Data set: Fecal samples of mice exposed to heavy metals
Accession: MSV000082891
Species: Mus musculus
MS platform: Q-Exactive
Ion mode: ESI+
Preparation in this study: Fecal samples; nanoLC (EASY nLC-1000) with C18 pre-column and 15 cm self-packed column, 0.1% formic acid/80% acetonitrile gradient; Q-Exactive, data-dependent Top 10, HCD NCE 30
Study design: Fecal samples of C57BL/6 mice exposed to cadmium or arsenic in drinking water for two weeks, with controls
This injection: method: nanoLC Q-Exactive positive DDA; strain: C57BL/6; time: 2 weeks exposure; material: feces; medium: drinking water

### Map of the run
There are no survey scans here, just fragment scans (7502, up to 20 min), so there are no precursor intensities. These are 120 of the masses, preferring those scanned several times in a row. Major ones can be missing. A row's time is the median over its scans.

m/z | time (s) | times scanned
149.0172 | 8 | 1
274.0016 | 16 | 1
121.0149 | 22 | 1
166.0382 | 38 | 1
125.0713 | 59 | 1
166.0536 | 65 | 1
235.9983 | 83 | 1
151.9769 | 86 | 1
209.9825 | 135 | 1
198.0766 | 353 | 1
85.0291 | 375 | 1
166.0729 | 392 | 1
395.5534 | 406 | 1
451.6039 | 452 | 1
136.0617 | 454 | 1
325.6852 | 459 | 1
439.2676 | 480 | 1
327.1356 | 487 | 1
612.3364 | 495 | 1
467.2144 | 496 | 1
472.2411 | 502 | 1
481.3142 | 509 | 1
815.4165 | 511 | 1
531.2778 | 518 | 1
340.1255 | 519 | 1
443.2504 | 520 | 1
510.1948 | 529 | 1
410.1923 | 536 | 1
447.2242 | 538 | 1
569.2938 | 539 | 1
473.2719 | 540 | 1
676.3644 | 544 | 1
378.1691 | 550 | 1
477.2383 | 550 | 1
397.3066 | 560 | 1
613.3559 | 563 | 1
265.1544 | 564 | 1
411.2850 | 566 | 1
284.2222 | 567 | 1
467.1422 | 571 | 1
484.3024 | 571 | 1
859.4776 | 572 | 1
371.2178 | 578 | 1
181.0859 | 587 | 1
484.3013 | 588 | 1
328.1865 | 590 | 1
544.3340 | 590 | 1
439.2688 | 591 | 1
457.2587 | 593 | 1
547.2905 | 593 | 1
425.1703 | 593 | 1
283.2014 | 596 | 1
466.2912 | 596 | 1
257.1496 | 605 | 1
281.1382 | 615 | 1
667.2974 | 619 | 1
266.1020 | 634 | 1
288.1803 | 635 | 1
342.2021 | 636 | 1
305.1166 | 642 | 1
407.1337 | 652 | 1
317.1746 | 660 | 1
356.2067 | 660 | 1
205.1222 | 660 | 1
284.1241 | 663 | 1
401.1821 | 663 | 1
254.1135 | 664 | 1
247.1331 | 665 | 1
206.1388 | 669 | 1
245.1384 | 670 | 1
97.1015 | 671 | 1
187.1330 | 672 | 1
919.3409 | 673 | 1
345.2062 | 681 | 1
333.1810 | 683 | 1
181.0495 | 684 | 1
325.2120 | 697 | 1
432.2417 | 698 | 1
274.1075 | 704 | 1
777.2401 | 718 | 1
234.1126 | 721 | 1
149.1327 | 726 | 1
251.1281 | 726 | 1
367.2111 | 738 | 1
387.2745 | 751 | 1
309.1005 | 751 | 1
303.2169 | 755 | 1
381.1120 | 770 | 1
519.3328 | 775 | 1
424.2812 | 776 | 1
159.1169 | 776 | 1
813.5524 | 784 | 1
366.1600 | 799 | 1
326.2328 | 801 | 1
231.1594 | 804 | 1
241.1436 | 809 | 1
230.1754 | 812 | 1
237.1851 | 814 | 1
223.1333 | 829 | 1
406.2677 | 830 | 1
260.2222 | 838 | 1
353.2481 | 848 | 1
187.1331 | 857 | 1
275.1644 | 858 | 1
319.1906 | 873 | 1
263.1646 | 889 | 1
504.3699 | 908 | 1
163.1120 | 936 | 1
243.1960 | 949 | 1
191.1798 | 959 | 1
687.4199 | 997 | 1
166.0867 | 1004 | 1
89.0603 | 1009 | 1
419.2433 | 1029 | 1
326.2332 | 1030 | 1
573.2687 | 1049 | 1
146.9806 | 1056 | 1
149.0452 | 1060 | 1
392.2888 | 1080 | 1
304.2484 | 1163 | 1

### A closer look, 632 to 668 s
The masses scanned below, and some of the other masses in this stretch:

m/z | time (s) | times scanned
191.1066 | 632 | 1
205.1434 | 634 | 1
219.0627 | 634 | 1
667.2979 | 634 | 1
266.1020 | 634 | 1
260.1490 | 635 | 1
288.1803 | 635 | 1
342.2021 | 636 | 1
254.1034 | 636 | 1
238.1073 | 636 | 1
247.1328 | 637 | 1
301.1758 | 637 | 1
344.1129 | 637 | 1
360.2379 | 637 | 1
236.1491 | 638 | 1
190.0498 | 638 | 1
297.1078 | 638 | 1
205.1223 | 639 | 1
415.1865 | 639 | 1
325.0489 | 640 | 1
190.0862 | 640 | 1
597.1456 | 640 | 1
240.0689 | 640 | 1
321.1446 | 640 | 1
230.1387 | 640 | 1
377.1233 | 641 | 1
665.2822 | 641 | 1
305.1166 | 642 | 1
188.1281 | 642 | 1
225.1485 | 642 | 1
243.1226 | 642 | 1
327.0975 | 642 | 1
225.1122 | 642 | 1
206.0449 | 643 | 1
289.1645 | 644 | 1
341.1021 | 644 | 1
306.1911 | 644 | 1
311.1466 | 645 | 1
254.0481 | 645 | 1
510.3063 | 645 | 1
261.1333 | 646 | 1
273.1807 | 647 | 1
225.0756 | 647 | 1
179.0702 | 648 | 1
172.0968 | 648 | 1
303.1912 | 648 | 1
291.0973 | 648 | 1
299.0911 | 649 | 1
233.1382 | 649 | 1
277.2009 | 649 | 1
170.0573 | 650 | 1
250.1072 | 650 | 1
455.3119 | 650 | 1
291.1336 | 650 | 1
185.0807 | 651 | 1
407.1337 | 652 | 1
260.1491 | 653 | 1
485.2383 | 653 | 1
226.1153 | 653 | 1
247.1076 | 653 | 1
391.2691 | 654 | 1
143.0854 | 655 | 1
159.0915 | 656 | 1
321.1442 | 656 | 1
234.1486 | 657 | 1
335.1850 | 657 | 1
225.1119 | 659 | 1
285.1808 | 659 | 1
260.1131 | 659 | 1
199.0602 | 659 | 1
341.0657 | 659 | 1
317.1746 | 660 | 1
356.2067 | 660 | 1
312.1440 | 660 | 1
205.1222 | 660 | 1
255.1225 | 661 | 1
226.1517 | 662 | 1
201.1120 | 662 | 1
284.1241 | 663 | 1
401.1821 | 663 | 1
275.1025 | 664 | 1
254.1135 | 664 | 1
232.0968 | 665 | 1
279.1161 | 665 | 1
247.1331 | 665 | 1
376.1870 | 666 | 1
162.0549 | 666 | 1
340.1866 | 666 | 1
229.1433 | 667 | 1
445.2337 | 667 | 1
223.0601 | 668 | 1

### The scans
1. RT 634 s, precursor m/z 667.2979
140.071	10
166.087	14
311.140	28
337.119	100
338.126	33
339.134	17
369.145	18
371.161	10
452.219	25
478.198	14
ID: C34H43N4O10+; most likely C34H42N4O10 as [M+H]+. No structure assigned. Estimated probability 0.70.
Peak assignments:
478.198 C26H28N3O6+
452.219 C25H30N3O5+
371.161 C20H23N2O5+
369.145 C20H21N2O5+
339.134 C19H19N2O4+
338.126 C16H20NO7+
337.119 C19H17N2O4+
311.140 C18H19N2O3+
166.087 C9H12NO2+
140.071 C7H10NO2+

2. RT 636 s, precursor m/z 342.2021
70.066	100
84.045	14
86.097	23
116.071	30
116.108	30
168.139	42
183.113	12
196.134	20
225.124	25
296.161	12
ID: C16H28N3O5+; most likely C16H27N3O5 as [M+H]+. No structure assigned. This scan alone may not settle the call. Estimated probability 0.87.
Peak assignments:
296.161 C14H22N3O4+ (C2H6O lost)
225.124 C11H17N2O3+
196.134 C11H18NO2+
183.113 C9H15N2O2+
168.139 C10H18NO+
116.108 C6H14NO+
116.071 C5H10NO2+
86.097 C5H12N+
84.045 C4H6NO+
70.066 C4H8N+
Structure candidates for C16H27N3O5 [M+H]+, most likely first:
CCCCCC(=O)NC(CCC(N)=O)C(=O)N1CCCC1C(=O)O (in silico): 7%
CCCCCC(=O)N1CCCC1C(=O)NC(CCC(N)=O)C(=O)O (in silico): 3%
not listed: 90%

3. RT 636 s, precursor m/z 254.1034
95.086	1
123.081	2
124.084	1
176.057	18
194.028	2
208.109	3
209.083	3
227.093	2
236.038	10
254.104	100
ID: Neutral losses: HCN to 227.093, CH3NO to 209.083, C6H6 to 176.057. Small ions: 95.086 C7H11+.

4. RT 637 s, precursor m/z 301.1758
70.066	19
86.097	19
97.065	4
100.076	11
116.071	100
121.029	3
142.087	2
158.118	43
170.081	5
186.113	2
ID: C14H25N2O5+; most likely C14H24N2O5 as [M+H]+. No structure assigned. Estimated probability 0.96. Class: Carboxylic acids and derivatives.
Peak assignments:
170.081 C8H12NO3+
158.118 C8H16NO2+
116.071 C5H10NO2+
100.076 C5H10NO+
86.097 C5H12N+
70.066 C4H8N+
Structure candidates for C14H24N2O5 [M+H]+, most likely first:
CCC(C)C(NC(=O)C(C)O)C(=O)N1CCCC1C(=O)O (in silico): 14%
not listed: 86%

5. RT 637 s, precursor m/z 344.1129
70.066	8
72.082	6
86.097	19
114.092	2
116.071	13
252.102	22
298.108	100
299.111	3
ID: Ion formula probably C18H18NO6+. Estimated probability 0.72.
Peak assignments:
298.108 C17H16NO4+ (CH2O2 lost)
252.102 C16H14NO2+ (C2H4O4 lost)
116.071 C5H10NO2+
72.082 C4H10N+
70.066 C4H8N+

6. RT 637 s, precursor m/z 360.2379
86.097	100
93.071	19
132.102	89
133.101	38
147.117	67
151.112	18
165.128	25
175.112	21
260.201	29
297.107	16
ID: C18H34NO6+; most likely C18H33NO6 as [M+H]+. No structure assigned. Estimated probability 0.95. Class: Carboxylic acids and derivatives.
Peak assignments:
260.201 C17H26NO+
175.112 C12H15O+
165.128 C11H17O+
151.112 C10H15O+
147.117 C11H15+
133.101 C10H13+
132.102 C6H14NO2+
93.071 C7H9+
86.097 C5H12N+

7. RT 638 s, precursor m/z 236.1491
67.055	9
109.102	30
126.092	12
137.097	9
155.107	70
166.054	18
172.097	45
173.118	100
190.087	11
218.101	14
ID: Composition C10H22NO5+; not identified further. Estimated probability 1.00.
Peak assignments:
173.118 C9H17O3+ (CH5NO2 lost)
172.097 C8H14NO3+
155.107 C9H15O2+
137.097 C9H13O+
109.102 C8H13+
67.055 C5H7+

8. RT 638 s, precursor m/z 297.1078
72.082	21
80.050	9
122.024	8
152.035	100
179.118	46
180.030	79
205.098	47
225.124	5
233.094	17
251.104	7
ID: Composition C13H17N2O6+; not identified further. Estimated probability 1.00. Class: Carboxylic acids and derivatives.
Peak assignments:
251.104 C12H15N2O4+ (CH2O2 lost)
233.094 C12H13N2O3+ (CH2O2 + H2O lost)
225.124 C11H17N2O3+ (C2O3 lost)
205.098 C11H13N2O2+ (C2H4O4 lost)
180.030 C8H6NO4+
179.118 C10H15N2O+
152.035 C7H6NO3+
122.024 C6H4NO2+
80.050 C5H6N+
72.082 C4H10N+

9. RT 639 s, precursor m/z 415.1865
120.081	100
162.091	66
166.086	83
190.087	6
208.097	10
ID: Composition C22H27N2O6+; not identified further. Estimated probability 0.98.
Peak assignments:
208.097 C11H14NO3+
190.087 C11H12NO2+
166.086 C9H12NO2+
162.091 C10H12NO+
120.081 C8H10N+

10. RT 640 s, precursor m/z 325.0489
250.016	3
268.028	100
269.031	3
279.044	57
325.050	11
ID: Level 4: C13H12N2O6S | [M+H]+.
Peak assignments:
325.050 precursor
279.044 C12H11N2O4S+ (CH2O2 lost)
268.028 C11H10NO5S+ (C2H3NO lost)

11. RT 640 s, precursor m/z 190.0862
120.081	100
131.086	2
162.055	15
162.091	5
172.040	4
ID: Composition C11H12NO2+; not identified further. Estimated probability 0.99.
Peak assignments:
162.091 C10H12NO+ (CO lost)
162.055 C9H8NO2+ (C2H4 lost)
120.081 C8H10N+ (C3H2O2 lost)
Structure candidates, most likely first:
N-acetylphenylalanine, CC(=O)NC(Cc1ccccc1)C(=O)O as [M+H-H2O]+: 22%
4-benzyl-2-methyl-4H-1,3-oxazol-5-one, CC1=NC(Cc2ccccc2)C(=O)O1 as [M+H]+: 9%
not listed: 69%

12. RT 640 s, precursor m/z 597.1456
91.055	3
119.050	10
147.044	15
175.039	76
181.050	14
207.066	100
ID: Ion formula probably C26H29O16+. Estimated probability 0.79. Class: Organooxygen compounds.
Peak assignments:
207.066 C11H11O4+
181.050 C9H9O4+
175.039 C10H7O3+
147.044 C9H7O2+
119.050 C8H7O+

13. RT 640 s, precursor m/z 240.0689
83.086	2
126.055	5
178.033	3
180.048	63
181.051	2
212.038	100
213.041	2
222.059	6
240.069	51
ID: Level 4: C11H13NO3S | [M+H]+.
Peak assignments:
240.069 precursor
222.059 C11H12NO2S+ (H2O lost)
212.038 C9H10NO3S+ (C2H4 lost)
180.048 C9H10NOS+ (C2H4O2 lost)
126.055 C6H8NO2+

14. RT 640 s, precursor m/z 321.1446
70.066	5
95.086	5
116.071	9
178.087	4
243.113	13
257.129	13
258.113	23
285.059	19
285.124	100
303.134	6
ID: C16H21N2O5+; most likely C16H20N2O5 as [M+H]+. No structure assigned. Estimated probability 0.85.
Peak assignments:
285.124 C16H17N2O3+ (2 H2O lost)
258.113 C15H16NO3+ (CH5NO2 lost)
257.129 C15H17N2O2+ (CH2O2 + H2O lost)
243.113 C14H15N2O2+ (C2H6O3 lost)
178.087 C10H12NO2+
116.071 C5H10NO2+
95.086 C7H11+
70.066 C4H8N+

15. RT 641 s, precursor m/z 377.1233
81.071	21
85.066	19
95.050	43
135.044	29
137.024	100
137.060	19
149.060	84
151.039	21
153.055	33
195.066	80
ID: Ion C19H21O8+; neutral C19H20O8, RDBE 10; structure open.
Peak assignments:
195.066 C10H11O4+
153.055 C8H9O3+
151.039 C8H7O3+
149.060 C9H9O2+
137.060 C8H9O2+
137.024 C7H5O3+
135.044 C8H7O2+
95.050 C6H7O+
85.066 C5H9O+
81.071 C6H9+

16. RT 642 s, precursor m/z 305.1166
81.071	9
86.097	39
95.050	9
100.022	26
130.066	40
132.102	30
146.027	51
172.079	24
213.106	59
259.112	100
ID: C12H21N2O5S+; most likely C12H20N2O5S as [M+H]+. No structure assigned. Estimated probability 0.92. Class: Carboxylic acids and derivatives.
Peak assignments:
259.112 C11H19N2O3S+ (CH2O2 lost)
213.106 C10H17N2OS+ (C2H4O4 lost)
172.079 C8H14NOS+
146.027 C5H8NO2S+
132.102 C6H14NO2+
130.066 C9H8N+
100.022 C4H6NS+
95.050 C6H7O+
86.097 C5H12N+
81.071 C6H9+
Structure candidates for C12H20N2O5S [M+H]+, most likely first:
CCC(C)C(NC(=O)C1CSCC(C(=O)O)N1)C(=O)O (in silico): 5%
CCC(C)C(NC(=O)C1CSC(C)(C(=O)O)N1)C(=O)O (in silico): 4%
CCC(C)C(NC(=O)C1(C)NC(C(=O)O)CS1)C(=O)O (in silico): 3%
not listed: 88%

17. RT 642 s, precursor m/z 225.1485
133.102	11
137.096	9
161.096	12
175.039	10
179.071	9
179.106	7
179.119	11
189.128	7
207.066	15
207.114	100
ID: Composition C13H21O3+; not identified further. This scan alone may not settle the call. Some main peaks are unassigned, so the spectrum may be mixed.

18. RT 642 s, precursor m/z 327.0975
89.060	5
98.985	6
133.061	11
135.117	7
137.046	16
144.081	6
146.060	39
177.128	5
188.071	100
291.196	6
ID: Appears at about the same time as scan 16, and the two masses fit one molecule, C12H20N2O5S, as [M+H]+ there and [M+Na]+ here. The ion is then C12H20N2NaO5S+.
Peak assignments:
188.071 C11H10NO2+
177.128 C12H17O+
146.060 C9H8NO+
144.081 C10H10N+
135.117 C10H15+
133.061 C4H9N2O3+
89.060 C4H9O2+

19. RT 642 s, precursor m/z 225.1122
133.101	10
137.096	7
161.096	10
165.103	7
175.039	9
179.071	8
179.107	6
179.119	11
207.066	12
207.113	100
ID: Ion formula probably C12H17O4+. Some main peaks are unassigned, so the spectrum may be mixed.

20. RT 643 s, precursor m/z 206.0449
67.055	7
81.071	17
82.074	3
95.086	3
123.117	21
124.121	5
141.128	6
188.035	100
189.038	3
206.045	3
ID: C10H8NO4+; most likely C10H7NO4 as [M+H]+. No structure assigned. Estimated probability 0.74.
Peak assignments:
206.045 precursor
188.035 C10H6NO3+ (H2O lost)

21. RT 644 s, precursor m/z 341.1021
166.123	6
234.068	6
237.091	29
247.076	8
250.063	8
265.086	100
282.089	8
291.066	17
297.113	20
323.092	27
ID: C19H17O6+; most likely C19H16O6 as [M+H]+. No structure assigned. Estimated probability 0.95.
Peak assignments:
323.092 C19H15O5+ (H2O lost)
297.113 C18H17O4+ (CO2 lost)
291.066 C18H11O4+
265.086 C17H13O3+ (C2H4O3 lost)
247.076 C17H11O2+ (C2H6O4 lost)
237.091 C16H13O2+

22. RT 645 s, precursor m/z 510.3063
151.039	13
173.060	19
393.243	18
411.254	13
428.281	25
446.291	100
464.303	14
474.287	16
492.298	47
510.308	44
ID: Formula only (level 4): ion C27H44NO8+; adduct uncertain.
Peak assignments:
510.308 precursor
492.298 C27H42NO7+ (H2O lost)
474.287 C27H40NO6+ (2 H2O lost)
464.303 C26H42NO6+ (CH2O2 lost)
446.291 C26H40NO5+ (CH2O2 + H2O lost)
428.281 C26H38NO4+
411.254 C26H35O4+
393.243 C26H33O3+
173.060 C11H9O2+
151.039 C8H7O3+

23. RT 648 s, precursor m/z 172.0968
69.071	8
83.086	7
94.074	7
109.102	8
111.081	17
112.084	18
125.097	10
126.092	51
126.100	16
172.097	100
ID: Composition C8H14NO3+; not identified further. Possibly formed in the source. Estimated probability 0.99.
Peak assignments:
172.097 precursor
126.092 C7H12NO+ (CH2O2 lost)
111.081 C7H11O+ (CH3NO2 lost)
83.086 C6H11+ (C2H3NO3 lost)
69.071 C5H9+

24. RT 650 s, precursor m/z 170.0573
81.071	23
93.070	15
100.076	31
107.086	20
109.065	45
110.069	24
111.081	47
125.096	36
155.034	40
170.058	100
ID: Small ions: 109.065 C7H9O+, 93.070 C7H9+.

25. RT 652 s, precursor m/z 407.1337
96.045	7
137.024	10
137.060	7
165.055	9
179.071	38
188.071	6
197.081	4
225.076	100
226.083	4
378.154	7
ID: Ion formula probably C20H23O9+. Estimated probability 0.66.
Peak assignments:
225.076 C11H13O5+
179.071 C10H11O3+
165.055 C9H9O3+
137.060 C8H9O2+
137.024 C7H5O3+

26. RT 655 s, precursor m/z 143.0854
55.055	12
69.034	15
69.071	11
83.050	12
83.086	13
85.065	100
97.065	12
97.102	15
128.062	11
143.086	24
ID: Ion formula probably C11H11+. Possibly formed in the source. Some main peaks are unassigned, so the spectrum may be mixed.

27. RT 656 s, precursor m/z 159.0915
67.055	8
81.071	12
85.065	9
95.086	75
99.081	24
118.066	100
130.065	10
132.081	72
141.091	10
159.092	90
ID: Composition C10H11N2+; not identified further. Estimated probability 0.99.
Peak assignments:
159.092 precursor
132.081 C9H10N+ (HCN lost)
130.065 C9H8N+ (CH3N lost)
118.066 C8H8N+ (C2H3N lost)
81.071 C6H9+ (C4H2N2 lost)
67.055 C5H7+ (C5H4N2 lost)

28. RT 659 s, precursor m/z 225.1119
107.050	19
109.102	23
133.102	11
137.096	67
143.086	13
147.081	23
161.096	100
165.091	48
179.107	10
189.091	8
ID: Level 3: related to the [M+H]+ ion of Hydroxyphenyllactic acid, O=C(O)C(O)Cc1ccc(O)cc1, with +C3H6 (+42.0470 Da). Formula C12H16O4, [M+H]+. The scaffold is a hypothesis.
Peak assignments:
189.091 C12H13O2+ (2 H2O lost)
179.107 C11H15O2+ (CH2O2 lost)
165.091 C10H13O2+ (C2H4O2 lost)
161.096 C11H13O+ (CH2O2 + H2O lost)
147.081 C10H11O+ (C2H6O3 lost)
137.096 C9H13O+ (C3H4O3 lost)
133.102 C10H13+ (C2H4O4 lost)
109.102 C8H13+
107.050 C7H7O+

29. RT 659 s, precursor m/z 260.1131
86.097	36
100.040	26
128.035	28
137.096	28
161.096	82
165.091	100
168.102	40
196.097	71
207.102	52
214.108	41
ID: C11H18NO6+; most likely C11H17NO6 as [M+H]+. No structure assigned. Estimated probability 0.99. Class: Carboxylic acids and derivatives.
Peak assignments:
214.108 C10H16NO4+ (CH2O2 lost)
196.097 C10H14NO3+ (CH2O2 + H2O lost)
168.102 C9H14NO2+ (C2H4O4 lost)
165.091 C10H13O2+ (CH5NO4 lost)
137.096 C9H13O+
128.035 C5H6NO3+
100.040 C4H6NO2+
86.097 C5H12N+

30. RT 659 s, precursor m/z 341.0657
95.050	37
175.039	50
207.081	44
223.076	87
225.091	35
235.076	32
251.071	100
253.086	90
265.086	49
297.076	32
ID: Neutral losses: CO2 to 297.076. Small ions: 95.050 C6H7O+. Formula candidates: C10H17N2O9S+, score 0.10.

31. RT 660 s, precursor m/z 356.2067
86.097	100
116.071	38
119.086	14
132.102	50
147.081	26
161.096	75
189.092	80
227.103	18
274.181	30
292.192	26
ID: Composition C18H30NO6+; not identified further. Estimated probability 0.99. Class: Carboxylic acids and derivatives.
Peak assignments:
292.192 C17H26NO3+ (CH2O2 + H2O lost)
274.181 C17H24NO2+
189.092 C12H13O2+
161.096 C11H13O+
147.081 C10H11O+
132.102 C6H14NO2+
119.086 C9H11+
116.071 C5H10NO2+
86.097 C5H12N+

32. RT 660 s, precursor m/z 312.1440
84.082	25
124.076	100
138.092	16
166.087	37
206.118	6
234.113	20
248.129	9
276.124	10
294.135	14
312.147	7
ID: Composition C15H22NO6+; not identified further. Estimated probability 0.99.
Peak assignments:
312.147 precursor
294.135 C15H20NO5+ (H2O lost)
276.124 C15H18NO4+ (2 H2O lost)
248.129 C14H18NO3+ (CH2O2 + H2O lost)
234.113 C13H16NO3+ (C2H6O3 lost)
206.118 C12H16NO2+
166.087 C9H12NO2+
138.092 C8H12NO+
124.076 C7H10NO+
84.082 C5H10N+

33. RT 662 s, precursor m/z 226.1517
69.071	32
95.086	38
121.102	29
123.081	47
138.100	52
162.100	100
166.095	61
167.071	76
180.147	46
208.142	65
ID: Composition C13H21O3+; not identified further. The selected precursor is its M+1 isotope peak.

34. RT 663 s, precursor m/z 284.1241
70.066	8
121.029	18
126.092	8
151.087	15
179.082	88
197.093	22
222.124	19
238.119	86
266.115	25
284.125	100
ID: C12H18N3O5+; most likely C12H17N3O5 as [M+H]+. No structure assigned. Estimated probability 0.77.
Peak assignments:
284.125 precursor
266.115 C12H16N3O4+ (H2O lost)
238.119 C11H16N3O3+ (CH2O2 lost)
222.124 C11H16N3O2+ (CH2O3 lost)
197.093 C9H13N2O3+ (C3H5NO2 lost)
179.082 C9H11N2O2+
151.087 C8H11N2O+
126.092 C7H12NO+
121.029 C7H5O2+
70.066 C4H8N+

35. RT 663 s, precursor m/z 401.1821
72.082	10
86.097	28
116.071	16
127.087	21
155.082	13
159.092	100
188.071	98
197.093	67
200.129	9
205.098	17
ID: C20H25N4O5+; most likely C20H24N4O5 as [M+H]+. No structure assigned. Estimated probability 0.93. Class: Carboxylic acids and derivatives.
Peak assignments:
205.098 C11H13N2O2+
200.129 C10H18NO3+
197.093 C9H13N2O3+
188.071 C11H10NO2+
159.092 C10H11N2+
155.082 C7H11N2O2+
127.087 C6H11N2O+
116.071 C5H10NO2+
86.097 C5H12N+
72.082 C4H10N+
Structure candidates for C20H24N4O5 [M+H]+, most likely first:
CC(C)C1N=C(O)C(CC(=O)NC(Cc2c[nH]c3ccccc23)C(=O)O)N=C1O (in silico): 6%
CC=C(NC(=O)C(C)NC(C)=O)C(=O)NC(Cc1c[nH]c2ccccc12)C(=O)O (in silico): 4%
not listed: 90%

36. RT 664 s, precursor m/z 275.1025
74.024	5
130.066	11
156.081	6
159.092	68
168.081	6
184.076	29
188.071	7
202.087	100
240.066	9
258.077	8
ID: C14H15N2O4+; most likely C14H14N2O4 as [M+H]+. No structure assigned. Estimated probability 0.99.
Peak assignments:
258.077 C14H12NO4+ (NH3 lost)
240.066 C14H10NO3+ (H2O + NH3 lost)
202.087 C12H12NO2+ (C2H3NO2 lost)
188.071 C11H10NO2+ (C3H5NO2 lost)
184.076 C12H10NO+ (C2H5NO3 lost)
168.081 C12H10N+
159.092 C10H11N2+
156.081 C11H10N+
130.066 C9H8N+
74.024 C2H4NO2+
Structure candidates for C14H14N2O4 [M+H]+, most likely first:
CC1(C(=O)O)NC(C(=O)O)Cc2c1[nH]c1ccccc21: 31%
O=C(O)CC1NC(C(=O)O)Cc2c1[nH]c1ccccc21 (in silico): 9%
3-(1H-indol-3-yl)-2-(2-oxopropanoylamino)propanoic acid, CC(=O)C(=O)NC(Cc1c[nH]c2ccccc12)C(=O)O (in silico): 3%
not listed: 57%

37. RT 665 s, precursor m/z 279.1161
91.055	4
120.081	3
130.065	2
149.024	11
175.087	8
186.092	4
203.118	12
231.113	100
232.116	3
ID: C14H19N2O2S+; most likely C14H18N2O2S as [M+H]+. No structure assigned. Estimated probability 0.99.
Peak assignments:
231.113 C13H15N2O2+ (CH4S lost)
203.118 C12H15N2O+ (C2H4OS lost)
175.087 C10H11N2O+
Structure candidates for C14H18N2O2S [M+H]+, most likely first:
3-benzyl-6-(2-methylsulfanylethyl)piperazine-2,5-dione, CSCCC1NC(=O)C(Cc2ccccc2)NC1=O (in silico): 21%
not listed: 79%

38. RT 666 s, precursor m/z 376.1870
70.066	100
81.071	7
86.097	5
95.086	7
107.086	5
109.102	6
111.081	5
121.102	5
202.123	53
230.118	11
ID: Small ions: 109.102 C8H13+, 95.086 C7H11+, 86.097 C5H12N+, 81.071 C6H9+, 70.066 C4H8N+. Possible markers: 70.066 (proline immonium). Formula candidates: C19H26N3O5+, score 0.48.

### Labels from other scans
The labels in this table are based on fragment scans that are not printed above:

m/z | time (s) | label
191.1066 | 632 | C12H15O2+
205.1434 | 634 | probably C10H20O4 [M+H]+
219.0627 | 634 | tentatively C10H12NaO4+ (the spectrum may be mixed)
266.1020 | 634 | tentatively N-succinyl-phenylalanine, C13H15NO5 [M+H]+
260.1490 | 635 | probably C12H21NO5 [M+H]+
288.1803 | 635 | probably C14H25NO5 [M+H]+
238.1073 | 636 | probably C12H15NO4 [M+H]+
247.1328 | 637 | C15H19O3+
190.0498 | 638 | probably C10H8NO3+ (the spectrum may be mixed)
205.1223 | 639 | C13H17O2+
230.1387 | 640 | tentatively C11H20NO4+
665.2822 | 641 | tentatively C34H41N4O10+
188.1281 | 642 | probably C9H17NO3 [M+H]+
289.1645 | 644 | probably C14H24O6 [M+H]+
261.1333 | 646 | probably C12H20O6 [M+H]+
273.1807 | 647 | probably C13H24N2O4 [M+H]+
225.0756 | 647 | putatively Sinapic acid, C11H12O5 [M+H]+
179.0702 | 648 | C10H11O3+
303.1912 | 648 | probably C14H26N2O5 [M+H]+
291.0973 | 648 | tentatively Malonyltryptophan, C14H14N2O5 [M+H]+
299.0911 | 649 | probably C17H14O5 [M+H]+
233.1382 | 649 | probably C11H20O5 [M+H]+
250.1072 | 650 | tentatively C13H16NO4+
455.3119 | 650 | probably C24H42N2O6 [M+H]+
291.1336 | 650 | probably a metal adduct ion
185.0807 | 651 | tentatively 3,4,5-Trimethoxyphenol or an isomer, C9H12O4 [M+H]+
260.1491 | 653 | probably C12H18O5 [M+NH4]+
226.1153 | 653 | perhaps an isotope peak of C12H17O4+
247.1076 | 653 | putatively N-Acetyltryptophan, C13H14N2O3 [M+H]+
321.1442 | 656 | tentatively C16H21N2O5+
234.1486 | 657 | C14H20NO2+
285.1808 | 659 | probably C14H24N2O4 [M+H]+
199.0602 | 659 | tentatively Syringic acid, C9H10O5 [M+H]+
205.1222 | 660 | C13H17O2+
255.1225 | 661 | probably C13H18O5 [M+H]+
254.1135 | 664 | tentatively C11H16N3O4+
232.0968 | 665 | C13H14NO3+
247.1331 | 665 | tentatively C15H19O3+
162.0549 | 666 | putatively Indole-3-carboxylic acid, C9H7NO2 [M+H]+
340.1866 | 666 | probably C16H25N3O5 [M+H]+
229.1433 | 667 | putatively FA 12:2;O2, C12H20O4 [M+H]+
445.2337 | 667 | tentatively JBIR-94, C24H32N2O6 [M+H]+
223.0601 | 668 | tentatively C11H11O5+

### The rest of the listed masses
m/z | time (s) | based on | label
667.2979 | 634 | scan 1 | probably C34H42N4O10 [M+H]+
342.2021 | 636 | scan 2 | probably C16H27N3O5 [M+H]+
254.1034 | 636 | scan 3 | unknown
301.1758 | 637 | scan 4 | probably C14H24N2O5 [M+H]+
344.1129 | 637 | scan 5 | tentatively C18H18NO6+
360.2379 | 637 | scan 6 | probably C18H33NO6 [M+H]+
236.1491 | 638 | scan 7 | C10H22NO5+
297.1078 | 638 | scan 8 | C13H17N2O6+
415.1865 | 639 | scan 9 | C22H27N2O6+
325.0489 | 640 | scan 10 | probably C13H12N2O6S [M+H]+
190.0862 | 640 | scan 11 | C11H12NO2+
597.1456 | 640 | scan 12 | tentatively C26H29O16+
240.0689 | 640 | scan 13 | probably C11H13NO3S [M+H]+
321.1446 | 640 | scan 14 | probably C16H20N2O5 [M+H]+
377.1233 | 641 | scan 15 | C19H21O8+
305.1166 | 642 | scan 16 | probably C12H20N2O5S [M+H]+
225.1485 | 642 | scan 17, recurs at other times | probably C13H21O3+ (the spectrum may be mixed) (perhaps background, or a peak's tail)
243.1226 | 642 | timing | probably [M+H-H2O]+ of the molecule that gives 261.1333 (C12H20O6)
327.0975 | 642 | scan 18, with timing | probably [M+Na]+ of the molecule that gives 305.1166 (C12H20N2O5S)
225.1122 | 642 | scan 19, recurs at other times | tentatively C12H17O4+ (the spectrum may be mixed) (perhaps background, or a peak's tail)
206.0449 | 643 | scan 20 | probably C10H7NO4 [M+H]+
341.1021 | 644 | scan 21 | probably C19H16O6 [M+H]+
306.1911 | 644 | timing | probably [M+NH4]+ of the molecule that gives 289.1645 (C14H24O6)
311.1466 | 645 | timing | probably [M+Na]+ of the molecule that gives 289.1645 (C14H24O6)
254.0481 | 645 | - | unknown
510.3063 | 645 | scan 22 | C27H44NO8+
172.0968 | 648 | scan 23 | C8H14NO3+
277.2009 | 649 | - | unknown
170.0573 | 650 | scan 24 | unknown
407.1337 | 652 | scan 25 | tentatively C20H23O9+
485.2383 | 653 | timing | probably [2M+H]+ of the molecule that gives 260.1491 (C12H18O5)
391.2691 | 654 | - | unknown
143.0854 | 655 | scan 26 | tentatively C11H11+ (the spectrum may be mixed)
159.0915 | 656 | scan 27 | C10H11N2+
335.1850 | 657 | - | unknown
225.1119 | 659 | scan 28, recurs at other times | probably C12H16O4 [M+H]+ (perhaps background, or a peak's tail)
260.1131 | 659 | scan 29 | probably C11H17NO6 [M+H]+
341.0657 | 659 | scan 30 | unknown
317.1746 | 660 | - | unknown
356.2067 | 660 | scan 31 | C18H30NO6+
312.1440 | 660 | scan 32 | C15H22NO6+
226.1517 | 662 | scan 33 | perhaps an isotope peak of C13H21O3+
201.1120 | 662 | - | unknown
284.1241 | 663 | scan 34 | probably C12H17N3O5 [M+H]+
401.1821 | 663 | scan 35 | probably C20H24N4O5 [M+H]+
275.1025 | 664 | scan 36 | probably C14H14N2O4 [M+H]+
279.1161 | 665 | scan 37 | probably C14H18N2O2S [M+H]+
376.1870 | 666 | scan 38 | unknown

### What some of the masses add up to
- At 642 s, 2 masses probably come from one molecule, C12H20N2O5S: 305.1166 [M+H]+ and 327.0975 [M+Na]+.
- At 644 s, 3 masses probably come from one molecule, C14H24O6: 289.1645 [M+H]+, 311.1466 [M+Na]+ and 306.1911 [M+NH4]+.
- At 646 s, 2 masses probably come from one molecule, C12H20O6: 261.1333 [M+H]+ and 243.1226 [M+H-H2O]+.
- At 653 s, 2 masses probably come from one molecule, C12H18O5: 260.1491 [M+NH4]+ and 485.2383 [2M+H]+.